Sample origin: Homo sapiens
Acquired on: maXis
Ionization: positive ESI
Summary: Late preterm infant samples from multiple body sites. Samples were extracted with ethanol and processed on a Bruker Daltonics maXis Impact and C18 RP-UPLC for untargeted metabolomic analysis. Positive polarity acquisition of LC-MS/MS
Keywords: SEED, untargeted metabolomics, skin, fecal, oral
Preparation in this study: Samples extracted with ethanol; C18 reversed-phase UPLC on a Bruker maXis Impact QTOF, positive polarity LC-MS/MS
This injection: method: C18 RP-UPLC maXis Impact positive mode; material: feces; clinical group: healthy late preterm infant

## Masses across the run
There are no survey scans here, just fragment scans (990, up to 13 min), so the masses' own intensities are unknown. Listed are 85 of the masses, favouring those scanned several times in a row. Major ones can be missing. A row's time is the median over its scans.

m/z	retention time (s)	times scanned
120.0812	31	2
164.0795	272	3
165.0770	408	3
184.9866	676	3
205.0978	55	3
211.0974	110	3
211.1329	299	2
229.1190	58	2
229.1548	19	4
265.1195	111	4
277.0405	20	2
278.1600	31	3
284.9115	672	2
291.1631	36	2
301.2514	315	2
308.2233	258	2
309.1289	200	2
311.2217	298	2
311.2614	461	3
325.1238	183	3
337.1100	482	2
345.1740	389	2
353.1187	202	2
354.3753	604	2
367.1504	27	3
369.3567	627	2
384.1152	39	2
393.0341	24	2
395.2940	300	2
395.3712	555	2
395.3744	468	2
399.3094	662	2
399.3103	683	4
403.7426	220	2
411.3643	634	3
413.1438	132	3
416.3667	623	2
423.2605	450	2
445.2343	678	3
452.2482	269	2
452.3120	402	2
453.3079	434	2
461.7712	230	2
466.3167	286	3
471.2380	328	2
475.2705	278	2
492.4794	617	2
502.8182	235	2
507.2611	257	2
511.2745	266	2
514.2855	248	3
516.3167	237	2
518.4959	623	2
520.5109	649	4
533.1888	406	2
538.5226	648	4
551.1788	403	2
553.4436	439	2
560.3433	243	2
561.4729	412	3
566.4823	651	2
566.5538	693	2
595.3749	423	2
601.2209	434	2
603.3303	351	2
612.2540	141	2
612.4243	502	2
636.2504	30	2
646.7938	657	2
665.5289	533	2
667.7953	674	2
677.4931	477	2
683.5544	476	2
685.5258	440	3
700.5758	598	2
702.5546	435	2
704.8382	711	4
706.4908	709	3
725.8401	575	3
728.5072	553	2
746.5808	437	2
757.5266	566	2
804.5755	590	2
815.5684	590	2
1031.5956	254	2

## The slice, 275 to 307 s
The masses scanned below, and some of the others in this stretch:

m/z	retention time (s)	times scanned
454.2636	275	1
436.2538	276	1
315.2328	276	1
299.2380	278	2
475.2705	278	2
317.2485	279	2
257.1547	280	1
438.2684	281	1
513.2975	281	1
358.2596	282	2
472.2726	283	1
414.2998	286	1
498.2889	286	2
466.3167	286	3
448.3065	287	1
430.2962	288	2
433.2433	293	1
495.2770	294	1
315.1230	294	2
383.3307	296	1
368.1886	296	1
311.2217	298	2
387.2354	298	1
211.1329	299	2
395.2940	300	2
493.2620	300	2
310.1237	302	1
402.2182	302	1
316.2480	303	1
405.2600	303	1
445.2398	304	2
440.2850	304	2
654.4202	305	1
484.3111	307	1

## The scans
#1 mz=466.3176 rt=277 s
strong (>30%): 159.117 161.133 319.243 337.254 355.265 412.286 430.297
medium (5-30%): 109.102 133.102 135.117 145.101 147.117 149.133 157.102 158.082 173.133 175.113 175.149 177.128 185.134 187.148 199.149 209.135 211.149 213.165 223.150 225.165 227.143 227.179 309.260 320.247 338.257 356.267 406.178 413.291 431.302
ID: Putatively glycohyocholic acid (C26H43NO6, [M+H]+): CC(CCC(=O)NCC(=O)O)C1CCC2C3C(O)C(O)C4CC(O)CCC4(C)C3CCC12C. Belongs to Lipids and lipid-like molecules > Steroids and steroid derivatives.
Annotated peaks:
- 430.297 C26H40NO4+ (loss of 2 H2O)
- 412.286 C26H38NO3+ (loss of 3 H2O)
- 355.265 C24H35O2+
- 337.254 C24H33O+
- 319.243 C24H31+
- 309.260 C23H33+
- 227.179 C17H23+
- 227.143 C16H19O+
- 225.165 C17H21+
- 223.150 C17H19+
- 213.165 C16H21+
- 211.149 C16H19+
- 209.135 C16H17+
- 199.149 C15H19+
- 187.148 C14H19+
- 185.134 C14H17+
- 177.128 C12H17O+
- 175.149 C13H19+
- 175.113 C12H15O+
- 173.133 C13H17+
- 161.133 C12H17+
- 159.117 C12H15+
- 158.082 C7H12NO3+ from *C(C)CCC(=O)NCC(=O)O
- 157.102 C12H13+
- 149.133 C11H17+
- 147.117 C11H15+
- 145.101 C11H13+
- 135.117 C10H15+
- 133.102 C10H13+

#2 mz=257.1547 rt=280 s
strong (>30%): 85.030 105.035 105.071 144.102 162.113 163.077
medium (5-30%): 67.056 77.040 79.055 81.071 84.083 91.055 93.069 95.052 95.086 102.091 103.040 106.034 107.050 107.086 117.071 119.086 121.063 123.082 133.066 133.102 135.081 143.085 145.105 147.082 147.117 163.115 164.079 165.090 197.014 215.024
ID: Composition C17H21O2+; not identified further. This scan alone may not settle the call.
Annotated peaks:
- 165.090 C10H13O2+ (loss of C7H8)
- 163.077 C10H11O2+ (loss of C7H10)
- 147.117 C11H15+ (loss of C6H6O2)
- 147.082 C10H11O+ (loss of C7H10O)
- 143.085 C11H11+ (loss of C6H10O2)
- 135.081 C9H11O+ (loss of C8H10O)
- 133.102 C10H13+ (loss of C7H8O2)
- 133.066 C9H9O+ (loss of C8H12O)
- 123.082 C8H11O+ (loss of C9H10O)
- 119.086 C9H11+ (loss of C8H10O2)
- 117.071 C9H9+ (loss of C8H12O2)
- 107.086 C8H11+ (loss of C9H10O2)
- 107.050 C7H7O+ (loss of C10H14O)
- 105.071 C8H9+ (loss of C9H12O2)
- 105.035 C7H5O+ (loss of C10H16O)
- 95.086 C7H11+ (loss of C10H10O2)
- 93.069 C7H9+ (loss of C10H12O2)
- 91.055 C7H7+ (loss of C10H14O2)
- 85.030 C4H5O2+ (loss of C13H16)
- 81.071 C6H9+ (loss of C11H12O2)
- 79.055 C6H7+ (loss of C11H14O2)
- 77.040 C6H5+ (loss of C11H16O2)
- 67.056 C5H7+ (loss of C12H14O2)

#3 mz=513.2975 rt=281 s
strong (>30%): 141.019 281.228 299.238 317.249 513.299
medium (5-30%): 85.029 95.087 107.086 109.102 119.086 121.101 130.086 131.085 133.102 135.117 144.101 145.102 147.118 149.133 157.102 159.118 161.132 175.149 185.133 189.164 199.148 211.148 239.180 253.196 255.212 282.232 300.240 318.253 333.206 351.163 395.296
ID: Best ion formula, uncertain: C26H45N2O6S+. This ion alone may not settle the call.
Annotated peaks:
- 513.299 C26H45N2O6S+ (precursor)
- 299.238 C21H31O+
- 253.196 C19H25+
- 239.180 C18H23+
- 211.148 C16H19+
- 199.148 C15H19+
- 189.164 C14H21+
- 185.133 C14H17+
- 175.149 C13H19+
- 161.132 C12H17+
- 159.118 C12H15+
- 157.102 C12H13+
- 149.133 C11H17+
- 147.118 C11H15+
- 145.102 C11H13+
- 144.101 C7H14NO2+
- 141.019 C6H5O4+
- 135.117 C10H15+
- 133.102 C10H13+
- 131.085 C10H11+
- 130.086 C6H12NO2+
- 121.101 C9H13+
- 119.086 C9H11+
- 109.102 C8H13+
- 107.086 C8H11+
- 95.087 C7H11+
- 85.029 C4H5O2+

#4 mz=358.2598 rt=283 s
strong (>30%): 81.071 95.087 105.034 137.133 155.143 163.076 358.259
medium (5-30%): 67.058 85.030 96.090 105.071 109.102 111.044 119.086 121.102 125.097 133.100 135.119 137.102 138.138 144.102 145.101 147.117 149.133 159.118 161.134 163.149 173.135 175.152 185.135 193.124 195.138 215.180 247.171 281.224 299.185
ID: Best ion formula, uncertain: C19H36NO5+.
Annotated peaks:
- 358.259 C19H36NO5+ (precursor)
- 299.185 C16H27O5+ (loss of C3H9N)
- 247.171 C16H23O2+
- 215.180 C16H23+
- 195.138 C12H19O2+ (loss of C7H17NO3)
- 193.124 C12H17O2+
- 185.135 C14H17+
- 173.135 C13H17+
- 163.149 C12H19+ (loss of C7H17NO5)
- 163.076 C10H11O2+
- 161.134 C12H17+
- 159.118 C12H15+
- 155.143 C10H19O+
- 149.133 C11H17+
- 147.117 C11H15+
- 145.101 C11H13+
- 144.102 C7H14NO2+
- 137.133 C10H17+
- 135.119 C10H15+
- 133.100 C10H13+
- 125.097 C8H13O+
- 121.102 C9H13+
- 119.086 C9H11+
- 111.044 C6H7O2+
- 109.102 C8H13+
- 105.071 C8H9+
- 105.034 C7H5O+
- 95.087 C7H11+
- 85.030 C4H5O2+
- 81.071 C6H9+

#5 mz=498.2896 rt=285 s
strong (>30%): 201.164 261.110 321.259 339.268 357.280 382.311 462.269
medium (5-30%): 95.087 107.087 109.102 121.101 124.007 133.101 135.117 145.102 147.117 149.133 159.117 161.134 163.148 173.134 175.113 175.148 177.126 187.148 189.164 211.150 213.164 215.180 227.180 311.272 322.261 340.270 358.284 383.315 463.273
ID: Best ion formula, uncertain: C26H44NO6S+.
Annotated peaks:
- 462.269 C26H40NO4S+ (loss of 2 H2O)
- 339.268 C24H35O+
- 311.272 C23H35+ (loss of C3H9NO6S)
- 227.180 C17H23+
- 215.180 C16H23+
- 213.164 C16H21+
- 211.150 C16H19+
- 201.164 C15H21+
- 189.164 C14H21+
- 187.148 C14H19+
- 177.126 C12H17O+
- 175.148 C13H19+
- 175.113 C12H15O+
- 173.134 C13H17+
- 163.148 C12H19+
- 161.134 C12H17+
- 159.117 C12H15+
- 149.133 C11H17+
- 147.117 C11H15+
- 145.102 C11H13+
- 135.117 C10H15+
- 133.101 C10H13+
- 124.007 C2H6NO3S+
- 121.101 C9H13+
- 109.102 C8H13+
- 107.087 C8H11+
- 95.087 C7H11+

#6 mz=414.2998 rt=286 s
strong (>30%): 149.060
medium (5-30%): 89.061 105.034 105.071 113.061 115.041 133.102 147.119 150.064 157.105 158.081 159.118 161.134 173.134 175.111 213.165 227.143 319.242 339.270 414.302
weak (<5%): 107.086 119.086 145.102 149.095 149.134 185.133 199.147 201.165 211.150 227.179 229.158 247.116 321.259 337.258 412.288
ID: Likely Glycoursodeoxycholic acid, CC(CCC(=O)NCC(=O)O)C1CCC2C3C(O)CC4CC(O)CCC4(C)C3CCC12C or a close isomer (C26H43NO5, [M+H-2H2O]+). Likely class: Steroids and steroid derivatives. This scan alone may not settle the call.
Annotated peaks:
- 414.302 C26H40NO3+ (precursor)
- 339.270 C24H35O+ (loss of C2H5NO2)
- 337.258 C24H33O+ (loss of C2H7NO2)
- 319.242 C24H31+
- 227.179 C17H23+ (loss of C9H17NO3)
- 227.143 C16H19O+ (loss of C10H21NO2)
- 213.165 C16H21+
- 199.147 C15H19+
- 185.133 C14H17+
- 175.111 C12H15O+
- 173.134 C13H17+
- 161.134 C12H17+
- 159.118 C12H15+
- 158.081 C7H12NO3+
- 149.060 C9H9O2+
- 147.119 C11H15+
- 145.102 C11H13+
- 133.102 C10H13+
- 115.041 C5H7O3+
- 113.061 C6H9O2+
- 107.086 C8H11+
- 105.071 C8H9+
- 105.034 C7H5O+

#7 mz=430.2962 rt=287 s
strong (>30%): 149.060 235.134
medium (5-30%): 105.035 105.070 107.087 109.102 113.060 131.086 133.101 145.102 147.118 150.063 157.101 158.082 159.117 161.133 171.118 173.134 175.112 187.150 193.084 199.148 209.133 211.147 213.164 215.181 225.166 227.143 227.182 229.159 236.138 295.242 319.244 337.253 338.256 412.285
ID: Comes out with scan 1, and the two masses fit one molecule, C26H43NO6, as [M+H]+ there and [M+H-2H2O]+ here. The ion is then C26H40NO4+.
Annotated peaks:
- 412.285 C26H38NO3+ (loss of H2O)
- 337.253 C24H33O+ (loss of C2H7NO3)
- 319.244 C24H31+
- 295.242 C22H31+ (loss of C4H9NO4)
- 235.134 C14H19O3+ (loss of C12H21NO)
- 229.159 C16H21O+
- 227.182 C17H23+
- 227.143 C16H19O+
- 225.166 C17H21+
- 215.181 C16H23+
- 213.164 C16H21+
- 211.147 C16H19+
- 209.133 C16H17+
- 199.148 C15H19+
- 187.150 C14H19+
- 175.112 C12H15O+
- 173.134 C13H17+
- 171.118 C13H15+
- 161.133 C12H17+
- 159.117 C12H15+
- 158.082 C7H12NO3+
- 157.101 C12H13+
- 149.060 C9H9O2+
- 147.118 C11H15+
- 145.102 C11H13+
- 133.101 C10H13+
- 131.086 C10H11+
- 113.060 C6H9O2+
- 109.102 C8H13+
- 107.087 C8H11+
- 105.070 C8H9+
- 105.035 C7H5O+

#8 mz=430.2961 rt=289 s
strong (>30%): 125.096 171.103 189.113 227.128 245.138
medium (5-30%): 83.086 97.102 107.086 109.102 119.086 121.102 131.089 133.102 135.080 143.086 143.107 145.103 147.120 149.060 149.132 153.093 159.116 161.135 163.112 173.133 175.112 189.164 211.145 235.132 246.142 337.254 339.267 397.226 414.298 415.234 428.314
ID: This mass peaks at the same time as that of scan 1, and together they fit one molecule, C26H43NO6, as [M+H]+ there and [M+H-2H2O]+ here. The ion is then C26H40NO4+.
Annotated peaks:
- 339.267 C24H35O+ (loss of C2H5NO3)
- 337.254 C24H33O+ (loss of C2H7NO3)
- 235.132 C14H19O3+ (loss of C12H21NO)
- 227.128 C12H19O4+
- 189.164 C14H21+
- 189.113 C9H17O4+
- 175.112 C12H15O+
- 173.133 C13H17+
- 171.103 C9H15O3+
- 163.112 C11H15O+
- 161.135 C12H17+
- 159.116 C12H15+
- 153.093 C9H13O2+
- 149.132 C11H17+
- 149.060 C9H9O2+
- 145.103 C11H13+
- 143.107 C8H15O2+
- 143.086 C11H11+
- 135.080 C9H11O+
- 133.102 C10H13+
- 125.096 C8H13O+
- 121.102 C9H13+
- 119.086 C9H11+
- 109.102 C8H13+
- 107.086 C8H11+
- 97.102 C7H13+
- 83.086 C6H11+

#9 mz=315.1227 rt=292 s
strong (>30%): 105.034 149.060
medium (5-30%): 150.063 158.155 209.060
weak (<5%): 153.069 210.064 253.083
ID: [M+H]+ of C18H18O5; best candidate, uncertain: Diethylene glycol dibenzoate, O=C(OCCOCCOC(=O)c1ccccc1)c1ccccc1. Likely class: Benzene and substituted derivatives.
Annotated peaks:
- 209.060 C14H9O2+ (loss of C4H10O3)
- 153.069 C12H9+ (loss of C6H10O5)
- 149.060 C9H9O2+ (loss of C9H10O3)
- 105.034 C7H5O+
Chance of each structure for C18H18O5 [M+H]+:
- 52% Diethylene glycol dibenzoate, O=C(OCCOCCOC(=O)c1ccccc1)c1ccccc1
- 8% O=C(OCCOCCO)c1ccc(C(=O)c2ccccc2)cc1 (in silico)
- 40% other

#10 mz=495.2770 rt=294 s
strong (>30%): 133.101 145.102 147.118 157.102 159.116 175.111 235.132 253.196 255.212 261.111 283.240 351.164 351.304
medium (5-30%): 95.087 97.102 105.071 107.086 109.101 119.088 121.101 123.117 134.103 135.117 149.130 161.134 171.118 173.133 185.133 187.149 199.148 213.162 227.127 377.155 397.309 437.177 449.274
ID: Neutral losses: CH2O2 to 449.274. Tentative formulas, best first: C30H39O6+, score 0.59. If C30H39O6+: fragment formulas: 449.274 C29H37O4+, 351.164 C22H23O4+, 283.240 C21H31+, 261.111 C15H17O4+, 255.212 C19H27+, 253.196 C19H25+, 235.132 C14H19O3+, 227.127 C12H19O4+, 199.148 C15H19+, 187.149 C14H19+, 185.133 C14H17+, 175.111 C12H15O+, 173.133 C13H17+, 171.118 C13H15+, 161.134 C12H17+, 157.102 C12H13+, 147.118 C11H15+, 145.102 C11H13+, 135.117 C10H15+, 133.101 C10H13+, 123.117 C9H15+, 121.101 C9H13+, 119.088 C9H11+, 109.101 C8H13+, 107.086 C8H11+, 105.071 C8H9+, 97.102 C7H13+, 95.087 C7H11+. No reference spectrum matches. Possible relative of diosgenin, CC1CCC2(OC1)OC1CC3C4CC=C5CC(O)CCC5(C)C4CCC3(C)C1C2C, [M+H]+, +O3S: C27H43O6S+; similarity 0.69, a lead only.

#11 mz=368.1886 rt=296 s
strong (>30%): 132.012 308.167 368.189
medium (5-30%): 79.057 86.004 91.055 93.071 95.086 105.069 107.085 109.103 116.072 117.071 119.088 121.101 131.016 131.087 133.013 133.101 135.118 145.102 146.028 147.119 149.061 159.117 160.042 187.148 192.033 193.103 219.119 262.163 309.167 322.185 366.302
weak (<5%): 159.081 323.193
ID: Likely formula C19H29NO4S ([M+H]+, ion C19H30NO4S+).
Annotated peaks:
- 368.189 C19H30NO4S+ (precursor)
- 322.185 C18H28NO2S+ (loss of CH2O2)
- 308.167 C17H26NO2S+ (loss of C2H4O2)
- 193.103 C15H13+
- 192.033 C6H10NO4S+ (loss of C13H20)
- 187.148 C14H19+ (loss of C5H11NO4S)
- 160.042 C6H10NO2S+
- 159.117 C12H15+
- 159.081 C11H11O+
- 149.061 C9H9O2+
- 146.028 C5H8NO2S+
- 145.102 C11H13+
- 135.118 C10H15+
- 133.101 C10H13+
- 132.012 C4H6NO2S+
- 131.087 C10H11+
- 131.016 C5H7O2S+
- 121.101 C9H13+
- 117.071 C9H9+
- 116.072 C5H10NO2+
- 109.103 C8H13+
- 107.085 C8H11+
- 105.069 C8H9+
- 95.086 C7H11+
- 93.071 C7H9+
- 91.055 C7H7+

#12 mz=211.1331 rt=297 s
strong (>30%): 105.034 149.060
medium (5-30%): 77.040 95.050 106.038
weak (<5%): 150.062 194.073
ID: Likely formula C12H18O3 ([M+H]+, ion C12H19O3+).
Annotated peaks:
- 149.060 C9H9O2+
- 105.034 C7H5O+
- 95.050 C6H7O+ (loss of C6H12O2)
- 77.040 C6H5+ (loss of C6H14O3)

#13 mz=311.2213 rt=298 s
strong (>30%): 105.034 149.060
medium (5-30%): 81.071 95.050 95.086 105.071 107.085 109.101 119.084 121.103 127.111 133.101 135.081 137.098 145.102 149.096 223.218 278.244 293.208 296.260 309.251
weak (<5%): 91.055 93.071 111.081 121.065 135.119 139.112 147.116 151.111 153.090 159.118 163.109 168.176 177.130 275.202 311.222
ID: Best ion formula, uncertain: C18H31O4+.
Annotated peaks:
- 311.222 C18H31O4+ (precursor)
- 275.202 C18H27O2+ (loss of 2 H2O)
- 177.130 C12H17O+ (loss of C6H14O3)
- 159.118 C12H15+
- 153.090 C9H13O2+ (loss of C9H18O2)
- 151.111 C10H15O+ (loss of C8H16O3)
- 149.096 C10H13O+ (loss of C8H18O3)
- 149.060 C9H9O2+
- 147.116 C11H15+ (loss of C7H16O4)
- 145.102 C11H13+
- 137.098 C9H13O+ (loss of C9H18O3)
- 135.119 C10H15+ (loss of C8H16O4)
- 135.081 C9H11O+ (loss of C9H20O3)
- 133.101 C10H13+ (loss of C8H18O4)
- 127.111 C8H15O+ (loss of C10H16O3)
- 121.103 C9H13+ (loss of C9H18O4)
- 121.065 C8H9O+ (loss of C10H22O3)
- 111.081 C7H11O+
- 109.101 C8H13+
- 107.085 C8H11+
- 105.071 C8H9+
- 105.034 C7H5O+
- 95.086 C7H11+
- 95.050 C6H7O+
- 93.071 C7H9+
- 91.055 C7H7+
- 81.071 C6H9+

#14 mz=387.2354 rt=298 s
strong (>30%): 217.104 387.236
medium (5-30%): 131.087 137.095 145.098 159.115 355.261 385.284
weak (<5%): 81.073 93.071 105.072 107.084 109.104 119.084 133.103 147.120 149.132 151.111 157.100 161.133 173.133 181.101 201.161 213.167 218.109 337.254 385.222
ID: Fragments with one fitting formula: 109.104 C8H13+, 93.071 C7H9+. No formula scored well. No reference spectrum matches.

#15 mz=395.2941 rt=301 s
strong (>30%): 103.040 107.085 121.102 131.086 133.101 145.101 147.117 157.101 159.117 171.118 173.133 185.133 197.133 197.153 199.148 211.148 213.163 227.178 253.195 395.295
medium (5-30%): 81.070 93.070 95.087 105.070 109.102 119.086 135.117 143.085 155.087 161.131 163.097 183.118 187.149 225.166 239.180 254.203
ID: Best ion formula, uncertain: C27H39O2+. This scan alone may not settle the call.
Annotated peaks:
- 395.295 C27H39O2+ (precursor)
- 253.195 C19H25+ (loss of C8H14O2)
- 239.180 C18H23+ (loss of C9H16O2)
- 227.178 C17H23+ (loss of C10H16O2)
- 225.166 C17H21+ (loss of C10H18O2)
- 213.163 C16H21+ (loss of C11H18O2)
- 211.148 C16H19+ (loss of C11H20O2)
- 199.148 C15H19+ (loss of C12H20O2)
- 197.153 C12H21O2+ (loss of C15H18)
- 197.133 C15H17+ (loss of C12H22O2)
- 187.149 C14H19+
- 185.133 C14H17+
- 183.118 C14H15+
- 173.133 C13H17+
- 171.118 C13H15+
- 159.117 C12H15+
- 157.101 C12H13+
- 155.087 C12H11+
- 147.117 C11H15+
- 145.101 C11H13+
- 143.085 C11H11+
- 135.117 C10H15+
- 133.101 C10H13+
- 131.086 C10H11+
- 121.102 C9H13+
- 119.086 C9H11+
- 109.102 C8H13+
- 107.085 C8H11+
- 105.070 C8H9+
- 95.087 C7H11+
- 93.070 C7H9+
- 81.070 C6H9+

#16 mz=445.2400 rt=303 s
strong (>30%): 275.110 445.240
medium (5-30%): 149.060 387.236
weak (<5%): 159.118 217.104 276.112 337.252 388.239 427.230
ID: Tentative formulas, best first: C21H37N2O6S+, score 0.11. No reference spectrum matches.

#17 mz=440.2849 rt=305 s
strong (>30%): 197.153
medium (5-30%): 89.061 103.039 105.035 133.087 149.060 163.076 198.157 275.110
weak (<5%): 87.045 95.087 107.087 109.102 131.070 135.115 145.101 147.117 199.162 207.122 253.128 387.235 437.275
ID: Best ion formula, uncertain: C20H42NO9+. This scan alone may not settle the call.
Annotated peaks:
- 207.122 C9H19O5+
- 197.153 C12H21O2+
- 163.076 C10H11O2+
- 149.060 C9H9O2+
- 133.087 C6H13O3+
- 131.070 C6H11O3+
- 105.035 C7H5O+
- 103.039 C4H7O3+
- 89.061 C4H9O2+

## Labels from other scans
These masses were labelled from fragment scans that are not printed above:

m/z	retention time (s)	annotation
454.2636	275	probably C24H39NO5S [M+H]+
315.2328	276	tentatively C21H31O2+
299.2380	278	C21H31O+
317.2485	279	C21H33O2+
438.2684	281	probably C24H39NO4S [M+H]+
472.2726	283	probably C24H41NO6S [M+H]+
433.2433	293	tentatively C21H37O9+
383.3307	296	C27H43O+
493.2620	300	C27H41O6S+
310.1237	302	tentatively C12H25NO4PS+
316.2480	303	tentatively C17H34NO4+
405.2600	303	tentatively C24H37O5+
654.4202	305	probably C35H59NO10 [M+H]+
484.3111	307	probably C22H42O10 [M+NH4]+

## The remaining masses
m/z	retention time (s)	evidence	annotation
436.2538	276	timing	probably [M+H-H2O]+ of the molecule that gives 454.2636 (C24H39NO5S)
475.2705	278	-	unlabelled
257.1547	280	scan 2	probably C17H21O2+
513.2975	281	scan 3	tentatively C26H45N2O6S+
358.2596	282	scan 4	tentatively C19H36NO5+
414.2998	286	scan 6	likely Glycoursodeoxycholic acid or an isomer, C26H43NO5 [M+H-2H2O]+
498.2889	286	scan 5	tentatively C26H44NO6S+
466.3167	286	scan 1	putatively glycohyocholic acid, C26H43NO6 [M+H]+
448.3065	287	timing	probably [M+H-H2O]+ of the molecule that gives 466.3167 (putatively glycohyocholic acid)
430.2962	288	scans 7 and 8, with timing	probably [M+H-2H2O]+ of the molecule that gives 466.3167 (putatively glycohyocholic acid)
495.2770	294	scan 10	unlabelled
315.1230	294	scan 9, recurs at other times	tentatively Diethylene glycol dibenzoate, C18H18O5 [M+H]+, usually a lab contaminant (perhaps background, or a peak's tail)
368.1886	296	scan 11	probably C19H29NO4S [M+H]+
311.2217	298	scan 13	tentatively C18H31O4+
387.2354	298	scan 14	unlabelled
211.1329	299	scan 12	probably C12H18O3 [M+H]+
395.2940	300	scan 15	tentatively C27H39O2+
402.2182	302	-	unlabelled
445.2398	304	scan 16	unlabelled
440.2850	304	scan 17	tentatively C20H42NO9+

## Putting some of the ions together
- At 275 s, 2 masses probably come from one molecule, C24H39NO5S: 454.2636 [M+H]+ and 436.2538 [M+H-H2O]+.
- At 286 s, 3 masses probably come from one molecule, putatively glycohyocholic acid (C26H43NO6): 466.3167 [M+H]+, 448.3065 [M+H-H2O]+ and 430.2962 [M+H-2H2O]+.